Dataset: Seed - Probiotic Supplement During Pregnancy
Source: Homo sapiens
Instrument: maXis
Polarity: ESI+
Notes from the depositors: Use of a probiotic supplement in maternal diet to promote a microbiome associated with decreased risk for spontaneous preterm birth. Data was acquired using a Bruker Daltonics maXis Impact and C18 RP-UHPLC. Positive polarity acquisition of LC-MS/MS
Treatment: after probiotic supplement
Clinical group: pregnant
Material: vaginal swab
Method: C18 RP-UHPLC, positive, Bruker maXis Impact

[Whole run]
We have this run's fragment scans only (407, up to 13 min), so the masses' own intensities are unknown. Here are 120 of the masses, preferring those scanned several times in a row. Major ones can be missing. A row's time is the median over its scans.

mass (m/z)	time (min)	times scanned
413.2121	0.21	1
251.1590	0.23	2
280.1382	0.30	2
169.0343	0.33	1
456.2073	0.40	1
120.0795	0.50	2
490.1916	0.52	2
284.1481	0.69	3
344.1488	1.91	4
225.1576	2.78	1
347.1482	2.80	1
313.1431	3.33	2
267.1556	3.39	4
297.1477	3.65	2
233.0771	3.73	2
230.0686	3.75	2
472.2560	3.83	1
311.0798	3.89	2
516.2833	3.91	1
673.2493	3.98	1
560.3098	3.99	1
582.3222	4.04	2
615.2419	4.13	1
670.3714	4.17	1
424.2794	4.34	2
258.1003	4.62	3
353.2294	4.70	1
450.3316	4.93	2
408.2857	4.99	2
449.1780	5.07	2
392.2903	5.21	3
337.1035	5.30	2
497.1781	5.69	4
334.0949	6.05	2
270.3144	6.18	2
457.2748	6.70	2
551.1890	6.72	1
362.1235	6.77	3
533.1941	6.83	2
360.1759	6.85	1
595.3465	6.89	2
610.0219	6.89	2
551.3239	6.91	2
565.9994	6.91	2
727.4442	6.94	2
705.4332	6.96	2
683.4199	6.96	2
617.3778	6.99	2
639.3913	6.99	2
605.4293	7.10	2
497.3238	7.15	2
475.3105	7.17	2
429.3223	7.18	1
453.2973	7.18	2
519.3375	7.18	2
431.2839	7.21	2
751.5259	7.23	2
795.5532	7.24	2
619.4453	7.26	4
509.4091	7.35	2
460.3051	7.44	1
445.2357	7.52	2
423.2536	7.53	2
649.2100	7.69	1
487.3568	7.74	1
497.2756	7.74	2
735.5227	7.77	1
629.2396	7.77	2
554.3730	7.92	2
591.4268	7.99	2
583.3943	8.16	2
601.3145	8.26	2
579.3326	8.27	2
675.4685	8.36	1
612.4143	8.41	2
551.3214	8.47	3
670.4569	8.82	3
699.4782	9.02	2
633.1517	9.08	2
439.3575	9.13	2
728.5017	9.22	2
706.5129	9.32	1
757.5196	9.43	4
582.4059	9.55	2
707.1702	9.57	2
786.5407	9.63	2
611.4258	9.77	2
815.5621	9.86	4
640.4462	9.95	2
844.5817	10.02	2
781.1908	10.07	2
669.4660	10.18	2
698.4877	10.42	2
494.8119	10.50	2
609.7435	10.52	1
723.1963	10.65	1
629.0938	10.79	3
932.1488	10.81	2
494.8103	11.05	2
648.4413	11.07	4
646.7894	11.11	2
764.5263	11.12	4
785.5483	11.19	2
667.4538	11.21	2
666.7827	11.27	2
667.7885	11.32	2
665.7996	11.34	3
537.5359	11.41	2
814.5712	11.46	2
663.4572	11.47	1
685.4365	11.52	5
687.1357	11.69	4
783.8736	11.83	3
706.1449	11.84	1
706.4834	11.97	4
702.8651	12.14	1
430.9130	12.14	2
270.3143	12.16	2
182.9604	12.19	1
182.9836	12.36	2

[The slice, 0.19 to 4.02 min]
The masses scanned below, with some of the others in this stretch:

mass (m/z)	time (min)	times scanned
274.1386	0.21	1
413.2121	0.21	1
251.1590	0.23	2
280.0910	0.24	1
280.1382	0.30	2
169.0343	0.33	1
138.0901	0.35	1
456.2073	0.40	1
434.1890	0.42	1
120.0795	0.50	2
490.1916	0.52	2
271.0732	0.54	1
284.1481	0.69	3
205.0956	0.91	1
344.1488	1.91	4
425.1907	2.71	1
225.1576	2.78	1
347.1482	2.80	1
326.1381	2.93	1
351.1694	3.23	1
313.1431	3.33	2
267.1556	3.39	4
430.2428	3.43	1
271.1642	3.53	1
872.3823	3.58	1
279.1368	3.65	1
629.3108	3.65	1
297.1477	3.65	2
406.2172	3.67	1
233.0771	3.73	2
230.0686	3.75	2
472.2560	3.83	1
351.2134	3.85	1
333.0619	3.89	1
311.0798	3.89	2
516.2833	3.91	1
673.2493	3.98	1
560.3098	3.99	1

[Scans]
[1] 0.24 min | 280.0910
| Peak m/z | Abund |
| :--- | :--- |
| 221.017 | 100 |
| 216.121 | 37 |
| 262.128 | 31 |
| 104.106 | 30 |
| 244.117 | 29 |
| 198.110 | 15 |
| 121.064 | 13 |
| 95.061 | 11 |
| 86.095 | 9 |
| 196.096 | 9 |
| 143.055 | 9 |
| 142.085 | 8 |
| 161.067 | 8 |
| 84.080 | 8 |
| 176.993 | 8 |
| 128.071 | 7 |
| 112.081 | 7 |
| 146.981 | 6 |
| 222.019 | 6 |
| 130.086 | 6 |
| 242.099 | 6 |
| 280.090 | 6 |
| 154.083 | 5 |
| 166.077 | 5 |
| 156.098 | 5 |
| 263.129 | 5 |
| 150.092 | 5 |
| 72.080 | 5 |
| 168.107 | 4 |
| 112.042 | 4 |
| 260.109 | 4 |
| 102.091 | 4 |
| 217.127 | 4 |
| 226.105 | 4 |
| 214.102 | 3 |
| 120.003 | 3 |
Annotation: Likely Glycero-3-phosphocholine, C[N+](C)(C)CCOP(=O)([O-])OCC(O)CO (C8H20NO6P, [M+Na]+). Likely class: Glycerophospholipids.
Fragment ions: 72.080 C4H10N+; 84.080 C5H10N+; 86.095 C5H12N+; 104.106 C5H14NO+ choline; 128.071 C6H10NO2+; 130.086 C6H12NO2+; 146.981 C2H5NaO4P+; 154.083 C6H13NNaO2+; 156.098 C6H15NNaO2+; 176.993 C3H7NaO5P+; 198.110 C8H17NNaO3+; 221.017 C5H11NaO6P+ from *CCOP(=O)([O-])OCC(O)CO; 280.090 C8H20NNaO6P+ (precursor)
Candidates for C8H20NO6P [M+Na]+, with the chance of each: 87% Glycero-3-phosphocholine, C[N+](C)(C)CCOP(=O)([O-])OCC(O)CO; 13% other

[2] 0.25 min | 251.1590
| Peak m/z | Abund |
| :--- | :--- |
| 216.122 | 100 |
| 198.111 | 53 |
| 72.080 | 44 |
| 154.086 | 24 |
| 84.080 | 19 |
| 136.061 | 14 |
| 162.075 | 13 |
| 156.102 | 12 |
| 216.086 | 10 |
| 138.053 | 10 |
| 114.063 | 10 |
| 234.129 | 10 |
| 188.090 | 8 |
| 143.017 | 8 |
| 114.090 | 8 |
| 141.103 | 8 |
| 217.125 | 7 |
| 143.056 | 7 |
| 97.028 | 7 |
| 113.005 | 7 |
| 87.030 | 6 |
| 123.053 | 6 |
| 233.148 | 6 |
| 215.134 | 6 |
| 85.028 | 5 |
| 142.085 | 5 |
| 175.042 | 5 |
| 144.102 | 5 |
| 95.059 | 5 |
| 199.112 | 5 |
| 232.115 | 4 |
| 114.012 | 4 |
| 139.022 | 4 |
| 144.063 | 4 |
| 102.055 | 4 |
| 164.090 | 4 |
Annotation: C10H23N2O5+; most likely C10H22N2O5 as [M+H]+. No structure assigned. A better scan would help confirm this.
Fragment ions: 72.080 C4H10N+; 84.080 C5H10N+; 85.028 C4H5O2+; 95.059 C5H7N2+; 97.028 C5H5O2+; 114.090 C6H12NO+; 136.061 C4H10NO4+; 141.103 C7H13N2O+; 142.085 C7H12NO2+; 144.102 C7H14NO2+; 154.086 C8H12NO2+; 156.102 C8H14NO2+; 162.075 C6H12NO4+; 188.090 C8H14NO4+; 198.111 C10H16NO3+; 216.122 C10H18NO4+; 233.148 C10H21N2O4+
Candidates for C10H22N2O5 [M+H]+, with the chance of each: 8% NCCCCNCC(=O)C(O)C(O)C(O)CO (in silico); 5% NCCCCNCC1(O)OCC(O)C(O)C1O (in silico); 3% NCCCCNC(C=O)C(O)C(O)C(O)CO (in silico); 84% other

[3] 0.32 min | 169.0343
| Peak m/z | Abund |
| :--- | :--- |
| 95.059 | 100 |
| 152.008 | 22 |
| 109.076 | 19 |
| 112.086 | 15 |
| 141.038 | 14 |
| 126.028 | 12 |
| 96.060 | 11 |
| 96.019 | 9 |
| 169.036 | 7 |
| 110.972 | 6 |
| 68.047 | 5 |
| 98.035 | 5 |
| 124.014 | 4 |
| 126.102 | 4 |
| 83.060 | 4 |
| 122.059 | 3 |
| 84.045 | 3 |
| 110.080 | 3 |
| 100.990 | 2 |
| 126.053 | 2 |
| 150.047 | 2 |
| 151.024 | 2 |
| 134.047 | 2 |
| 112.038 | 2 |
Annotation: Ion formula C5H5N4O3+; adduct and structure open. A better scan would help confirm this. Some main peaks are unassigned, so the spectrum may be mixed.

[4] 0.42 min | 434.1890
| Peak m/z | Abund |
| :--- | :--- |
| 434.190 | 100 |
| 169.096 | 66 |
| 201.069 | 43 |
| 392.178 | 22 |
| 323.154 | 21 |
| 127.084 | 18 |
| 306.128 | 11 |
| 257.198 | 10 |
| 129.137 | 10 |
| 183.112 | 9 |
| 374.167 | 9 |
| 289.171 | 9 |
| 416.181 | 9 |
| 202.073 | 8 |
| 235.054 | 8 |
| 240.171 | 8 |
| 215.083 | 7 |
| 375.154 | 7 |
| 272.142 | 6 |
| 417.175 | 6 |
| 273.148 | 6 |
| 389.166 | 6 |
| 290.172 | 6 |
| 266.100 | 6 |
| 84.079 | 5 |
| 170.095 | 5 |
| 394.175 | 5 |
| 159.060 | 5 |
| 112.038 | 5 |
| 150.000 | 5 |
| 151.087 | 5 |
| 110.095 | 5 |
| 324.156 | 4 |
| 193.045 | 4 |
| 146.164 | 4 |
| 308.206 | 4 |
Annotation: C17H32N5O4S2+; most likely C17H31N5O4S2 as [M+H]+. No structure assigned.
Fragment ions: 84.079 C5H10N+; 110.095 C7H12N+; 129.137 C7H17N2+; 146.164 C7H20N3+; 151.087 C8H11N2O+; 159.060 C6H11N2OS+; 170.095 C12H12N+; 235.054 C11H11N2O2S+; 240.171 C12H22N3O2+; 257.198 C12H25N4O2+; 266.100 C9H20N3O2S2+; 289.171 C12H25N4O2S+; 308.206 C15H26N5O2+; 374.167 C15H28N5O2S2+; 375.154 C15H27N4O3S2+; 389.166 C16H29N4O3S2+; 392.178 C15H30N5O3S2+; 416.181 C17H30N5O3S2+; 434.190 C17H32N5O4S2+ (precursor)

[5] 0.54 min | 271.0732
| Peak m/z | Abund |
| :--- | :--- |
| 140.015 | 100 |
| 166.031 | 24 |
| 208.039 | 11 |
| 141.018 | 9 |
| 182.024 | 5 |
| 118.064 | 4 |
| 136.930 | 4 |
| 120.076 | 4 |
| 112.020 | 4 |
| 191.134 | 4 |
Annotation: Likely 3-(Cystein-S-yl)paracetamol, CC(=O)Nc1ccc(O)c(SCC(N)C(=O)O)c1 (C11H14N2O4S, [M+H]+).
Fragment ions: 118.064 C8H8N+; 140.015 C6H6NOS+
Candidates for C11H14N2O4S [M+H]+, with the chance of each: 74% 3-(Cystein-S-yl)paracetamol, CC(=O)Nc1ccc(O)c(SCC(N)C(=O)O)c1; 26% other

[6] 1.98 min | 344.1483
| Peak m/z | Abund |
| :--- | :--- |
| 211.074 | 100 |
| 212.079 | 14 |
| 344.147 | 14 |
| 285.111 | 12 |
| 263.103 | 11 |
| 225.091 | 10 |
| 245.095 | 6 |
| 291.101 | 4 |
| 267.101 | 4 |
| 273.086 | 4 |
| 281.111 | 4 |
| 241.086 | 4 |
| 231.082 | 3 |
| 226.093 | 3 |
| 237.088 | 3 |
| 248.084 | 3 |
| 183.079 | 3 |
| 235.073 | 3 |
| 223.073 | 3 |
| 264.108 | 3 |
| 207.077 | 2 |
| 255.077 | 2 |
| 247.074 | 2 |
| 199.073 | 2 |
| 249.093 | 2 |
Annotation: Best ion formula, uncertain: C19H22NO5+.
Fragment ions: 211.074 C14H11O2+; 225.091 C15H13O2+; 245.095 C18H13O+; 285.111 C17H17O4+; 291.101 C19H15O3+; 344.147 C19H22NO5+ (precursor)

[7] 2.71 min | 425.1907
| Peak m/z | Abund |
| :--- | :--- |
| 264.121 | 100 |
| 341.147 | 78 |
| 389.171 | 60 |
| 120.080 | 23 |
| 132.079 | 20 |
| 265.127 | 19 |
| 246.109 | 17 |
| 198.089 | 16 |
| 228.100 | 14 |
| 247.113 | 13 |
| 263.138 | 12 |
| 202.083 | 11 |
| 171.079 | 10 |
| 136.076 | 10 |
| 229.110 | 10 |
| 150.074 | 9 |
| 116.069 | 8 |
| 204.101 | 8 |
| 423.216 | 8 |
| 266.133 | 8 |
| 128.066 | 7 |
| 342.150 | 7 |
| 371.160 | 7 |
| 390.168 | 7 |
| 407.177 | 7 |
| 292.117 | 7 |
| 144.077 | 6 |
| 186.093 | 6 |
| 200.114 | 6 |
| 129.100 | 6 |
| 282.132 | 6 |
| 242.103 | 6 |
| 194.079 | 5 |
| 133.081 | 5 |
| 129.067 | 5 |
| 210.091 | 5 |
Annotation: Best ion formula, uncertain: C20H29N2O8+.
Fragment ions: 116.069 C5H10NO2+; 120.080 C8H10N+; 129.067 C5H9N2O2+; 136.076 C8H10NO+; 186.093 C12H12NO+; 204.101 C12H14NO2+; 210.091 C14H12NO+; 242.103 C11H16NO5+; 247.113 C18H15O+; 263.138 C14H19N2O3+; 292.117 C15H18NO5+; 371.160 C20H23N2O5+; 389.171 C20H25N2O6+; 407.177 C20H27N2O7+
Candidates for C20H28N2O8 [M+H]+, with the chance of each: 17% O=C(CNC(Cc1ccccc1)C(=O)N1CCCC1C(=O)O)C(O)C(O)C(O)CO (in silico); 83% other

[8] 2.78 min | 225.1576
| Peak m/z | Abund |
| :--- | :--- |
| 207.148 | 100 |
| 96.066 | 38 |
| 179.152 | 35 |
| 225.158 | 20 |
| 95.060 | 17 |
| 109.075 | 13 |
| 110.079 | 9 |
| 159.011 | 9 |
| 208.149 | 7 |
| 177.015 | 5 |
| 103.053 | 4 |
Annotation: Best ion formula, uncertain: C12H21N2O2+. A better scan would help confirm this.
Fragment ions: 95.060 C5H7N2+; 103.053 C8H7+; 109.075 C6H9N2+; 207.148 C12H19N2O+; 225.158 C12H21N2O2+ (precursor)

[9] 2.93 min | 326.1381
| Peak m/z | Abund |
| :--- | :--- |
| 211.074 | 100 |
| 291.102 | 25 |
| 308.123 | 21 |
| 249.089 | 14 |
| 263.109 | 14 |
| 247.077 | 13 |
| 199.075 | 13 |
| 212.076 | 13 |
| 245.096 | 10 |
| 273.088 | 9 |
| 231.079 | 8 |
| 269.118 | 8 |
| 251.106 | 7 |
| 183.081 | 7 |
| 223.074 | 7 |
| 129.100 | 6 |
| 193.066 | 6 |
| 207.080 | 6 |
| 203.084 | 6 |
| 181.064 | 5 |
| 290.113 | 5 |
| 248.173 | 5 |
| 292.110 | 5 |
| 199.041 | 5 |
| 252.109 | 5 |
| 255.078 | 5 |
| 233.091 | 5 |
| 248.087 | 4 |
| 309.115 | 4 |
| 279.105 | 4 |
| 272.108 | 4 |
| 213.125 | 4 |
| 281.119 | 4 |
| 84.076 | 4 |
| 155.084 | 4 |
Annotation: Best ion formula, uncertain: C19H20NO4+.
Fragment ions: 181.064 C13H9O+; 183.081 C13H11O+; 193.066 C14H9O+; 199.041 C12H7O3+; 199.075 C13H11O2+; 203.084 C16H11+; 207.080 C15H11O+; 211.074 C14H11O2+; 223.074 C15H11O2+; 231.079 C17H11O+; 245.096 C18H13O+; 247.077 C17H11O2+; 249.089 C17H13O2+; 251.106 C17H15O2+; 255.078 C19H11O+; 263.109 C18H15O2+; 269.118 C17H17O3+; 272.108 C19H14NO+; 279.105 C18H15O3+; 281.119 C18H17O3+; 291.102 C19H15O3+; 309.115 C19H17O4+

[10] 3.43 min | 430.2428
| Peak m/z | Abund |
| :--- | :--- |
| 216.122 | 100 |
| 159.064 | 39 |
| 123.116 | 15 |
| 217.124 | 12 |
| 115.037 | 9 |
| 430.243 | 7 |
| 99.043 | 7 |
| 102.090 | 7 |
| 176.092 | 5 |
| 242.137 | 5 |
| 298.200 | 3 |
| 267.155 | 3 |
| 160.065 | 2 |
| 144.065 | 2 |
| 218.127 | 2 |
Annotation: Likely COC(=O)CCC(=O)OCCN1C(C)(C)CC(OC(=O)CCC(=O)OC)CC1(C)C (C21H35NO8, [M+H]+).
Fragment ions: 99.043 C5H7O2+; 102.090 C5H12NO+; 123.116 C9H15+; 176.092 C7H14NO4+; 216.122 C10H18NO4+; 242.137 C12H20NO4+; 430.243 C21H36NO8+ (precursor)
Candidates for C21H35NO8 [M+H]+, with the chance of each: 78% COC(=O)CCC(=O)OCCN1C(C)(C)CC(OC(=O)CCC(=O)OC)CC1(C)C; 22% other

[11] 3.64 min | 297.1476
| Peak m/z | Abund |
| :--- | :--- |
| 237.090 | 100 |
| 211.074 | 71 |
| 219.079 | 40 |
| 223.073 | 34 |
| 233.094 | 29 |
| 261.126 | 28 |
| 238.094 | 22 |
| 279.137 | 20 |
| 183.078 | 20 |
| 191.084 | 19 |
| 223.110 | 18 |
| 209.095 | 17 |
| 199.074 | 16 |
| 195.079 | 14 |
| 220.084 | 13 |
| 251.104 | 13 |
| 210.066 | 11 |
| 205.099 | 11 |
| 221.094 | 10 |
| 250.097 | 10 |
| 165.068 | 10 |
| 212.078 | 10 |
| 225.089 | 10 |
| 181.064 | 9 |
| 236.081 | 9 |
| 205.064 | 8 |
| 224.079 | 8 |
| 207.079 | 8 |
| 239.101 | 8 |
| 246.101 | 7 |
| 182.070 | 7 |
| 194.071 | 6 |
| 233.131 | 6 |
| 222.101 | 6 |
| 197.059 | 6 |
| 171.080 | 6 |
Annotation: C19H21O3+; most likely C19H20O3 as [M+H]+. No structure assigned.
Fragment ions: 171.080 C12H11O+; 181.064 C13H9O+; 191.084 C15H11+; 195.079 C14H11O+; 197.059 C13H9O2+; 199.074 C13H11O2+; 205.099 C16H13+; 207.079 C15H11O+; 209.095 C15H13O+; 211.074 C14H11O2+; 219.079 C16H11O+; 221.094 C16H13O+; 223.073 C15H11O2+; 223.110 C16H15O+; 225.089 C15H13O2+; 233.094 C17H13O+; 233.131 C18H17+; 237.090 C16H13O2+; 251.104 C17H15O2+; 261.126 C19H17O+; 279.137 C19H19O2+

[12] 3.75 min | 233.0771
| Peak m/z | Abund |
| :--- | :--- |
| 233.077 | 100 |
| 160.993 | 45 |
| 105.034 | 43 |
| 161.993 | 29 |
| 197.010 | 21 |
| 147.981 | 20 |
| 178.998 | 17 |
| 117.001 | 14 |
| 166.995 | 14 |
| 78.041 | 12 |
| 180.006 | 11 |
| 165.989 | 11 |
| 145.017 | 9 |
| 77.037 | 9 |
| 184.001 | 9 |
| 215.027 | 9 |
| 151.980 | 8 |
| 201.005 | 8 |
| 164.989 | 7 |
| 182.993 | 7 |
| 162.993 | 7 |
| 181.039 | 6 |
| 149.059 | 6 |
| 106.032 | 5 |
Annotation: Ion formula C11H14NaO4+; adduct and structure open.

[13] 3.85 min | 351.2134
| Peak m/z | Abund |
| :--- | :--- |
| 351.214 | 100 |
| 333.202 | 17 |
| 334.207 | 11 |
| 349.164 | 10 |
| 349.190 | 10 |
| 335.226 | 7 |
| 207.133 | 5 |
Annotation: Best ion formula, uncertain: C18H32NaO5+. A better scan would help confirm this.

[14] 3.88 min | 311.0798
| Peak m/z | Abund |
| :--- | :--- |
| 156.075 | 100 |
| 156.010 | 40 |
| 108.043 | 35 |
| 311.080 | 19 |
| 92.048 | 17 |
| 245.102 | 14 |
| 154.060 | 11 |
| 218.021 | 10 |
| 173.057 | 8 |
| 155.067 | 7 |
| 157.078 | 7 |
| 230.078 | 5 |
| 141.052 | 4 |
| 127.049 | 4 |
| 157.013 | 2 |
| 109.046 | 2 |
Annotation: Likely Sulfadimethoxine, COc1cc(NS(=O)(=O)c2ccc(N)cc2)nc(OC)n1 (C12H14N4O4S, [M+H]+).
Fragment ions: 92.048 C6H6N+ from *c1ccc(N)cc1; 154.060 C6H8N3O2+ from *Nc1cc(OC)nc(OC)n1; 156.075 C6H10N3O2+ from *Nc1cc(OC)nc(OC)n1; 173.057 C6H9N2O4+; 245.102 C12H13N4O2+; 311.080 C12H15N4O4S+ (precursor)
Candidates for C12H14N4O4S [M+H]+, with the chance of each: 79% Sulfadimethoxine, COc1cc(NS(=O)(=O)c2ccc(N)cc2)nc(OC)n1; 9% sulphamoprine, COc1cc(OC)nc(NS(=O)(=O)c2ccc(N)cc2)n1; 5% Sulfadoxine, COc1ncnc(NS(=O)(=O)c2ccc(N)cc2)c1OC; 7% other

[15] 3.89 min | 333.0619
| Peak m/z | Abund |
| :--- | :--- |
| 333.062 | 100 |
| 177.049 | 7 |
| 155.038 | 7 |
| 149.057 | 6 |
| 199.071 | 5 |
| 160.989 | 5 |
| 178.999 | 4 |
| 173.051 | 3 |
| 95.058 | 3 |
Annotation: Comes out with scan 14, and the two masses fit one molecule, C12H14N4O4S, as [M+H]+ there and [M+Na]+ here. [M+Na]+ of C12H14N4O4S; probably Sulfadimethoxine, COc1cc(NS(=O)(=O)c2ccc(N)cc2)nc(OC)n1 or a near isomer. This ion alone may not settle the call.
Fragment ions: 95.058 C3H8N2Na+; 177.049 C9H9N2S+; 178.999 C4H4N4NaOS+; 333.062 C12H14N4NaO4S+ (precursor)

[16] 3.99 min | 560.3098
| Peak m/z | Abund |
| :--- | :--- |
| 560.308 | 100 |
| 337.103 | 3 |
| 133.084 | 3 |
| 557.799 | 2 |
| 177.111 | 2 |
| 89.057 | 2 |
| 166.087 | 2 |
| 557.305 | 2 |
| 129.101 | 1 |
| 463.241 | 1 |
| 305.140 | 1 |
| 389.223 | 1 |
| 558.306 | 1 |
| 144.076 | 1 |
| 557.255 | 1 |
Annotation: Best ion formula, uncertain: C27H46NO11+. A better scan would help confirm this.
Fragment ions: 133.084 C6H13O3+; 166.087 C9H12NO2+; 177.111 C8H17O4+; 305.140 C17H21O5+; 560.308 C27H46NO11+ (precursor)

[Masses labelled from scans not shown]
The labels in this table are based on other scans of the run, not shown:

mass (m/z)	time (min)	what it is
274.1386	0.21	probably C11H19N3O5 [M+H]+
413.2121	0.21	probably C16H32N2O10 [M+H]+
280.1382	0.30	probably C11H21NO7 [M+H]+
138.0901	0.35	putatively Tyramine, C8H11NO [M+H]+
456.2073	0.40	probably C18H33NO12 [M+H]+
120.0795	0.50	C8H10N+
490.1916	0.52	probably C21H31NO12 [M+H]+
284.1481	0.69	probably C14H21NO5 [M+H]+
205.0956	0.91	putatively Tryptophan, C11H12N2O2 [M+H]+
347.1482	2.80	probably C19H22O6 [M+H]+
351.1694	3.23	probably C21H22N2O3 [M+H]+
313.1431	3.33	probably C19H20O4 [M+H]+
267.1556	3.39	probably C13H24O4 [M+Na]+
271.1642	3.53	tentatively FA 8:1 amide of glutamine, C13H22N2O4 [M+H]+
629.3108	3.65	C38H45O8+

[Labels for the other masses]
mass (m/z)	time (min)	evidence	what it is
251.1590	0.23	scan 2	probably C10H22N2O5 [M+H]+
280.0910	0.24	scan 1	likely Glycero-3-phosphocholine, C8H20NO6P [M+Na]+
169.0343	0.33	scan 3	probably C5H5N4O3+ (the spectrum may be mixed)
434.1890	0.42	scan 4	probably C17H31N5O4S2 [M+H]+
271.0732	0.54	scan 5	likely 3-(Cystein-S-yl)paracetamol, C11H14N2O4S [M+H]+
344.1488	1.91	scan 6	tentatively C19H22NO5+
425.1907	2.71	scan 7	tentatively C20H29N2O8+
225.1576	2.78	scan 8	tentatively C12H21N2O2+
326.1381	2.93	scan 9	tentatively C19H20NO4+
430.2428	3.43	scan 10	likely COC(=O)CCC(=O)OCCN1C(C)(C)CC(OC(=O)CCC(=O)OC)CC1(C)C, C21H35NO8 [M+H]+, usually a lab contaminant
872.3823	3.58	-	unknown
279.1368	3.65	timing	probably [M+H-H2O]+ of the molecule that gives 297.1477 (C19H20O3)
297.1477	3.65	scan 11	probably C19H20O3 [M+H]+
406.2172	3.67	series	likely an ethoxylated polymer, one of a series 44.026 Da apart in neutral mass
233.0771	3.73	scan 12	probably C11H14NaO4+
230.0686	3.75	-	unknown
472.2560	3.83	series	likely an ethoxylated polymer, one of a series 44.026 Da apart in neutral mass
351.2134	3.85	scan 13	tentatively C18H32NaO5+
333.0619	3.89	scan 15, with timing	probably [M+Na]+ of the molecule that gives 311.0798 (likely Sulfadimethoxine), often an added standard
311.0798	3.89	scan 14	likely Sulfadimethoxine, C12H14N4O4S [M+H]+, often an added standard
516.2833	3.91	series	likely an ethoxylated polymer, one of a series 44.026 Da apart in neutral mass
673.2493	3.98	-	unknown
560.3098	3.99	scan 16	tentatively C27H46NO11+, in a PEG-type series, so probably a contaminant

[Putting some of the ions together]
- At 3.65 min, 2 masses probably come from one molecule, C19H20O3: 297.1477 [M+H]+ and 279.1368 [M+H-H2O]+.
- At 3.89 min, 2 masses probably come from one molecule, likely Sulfadimethoxine (C12H14N4O4S), often an added standard: 311.0798 [M+H]+ and 333.0619 [M+Na]+.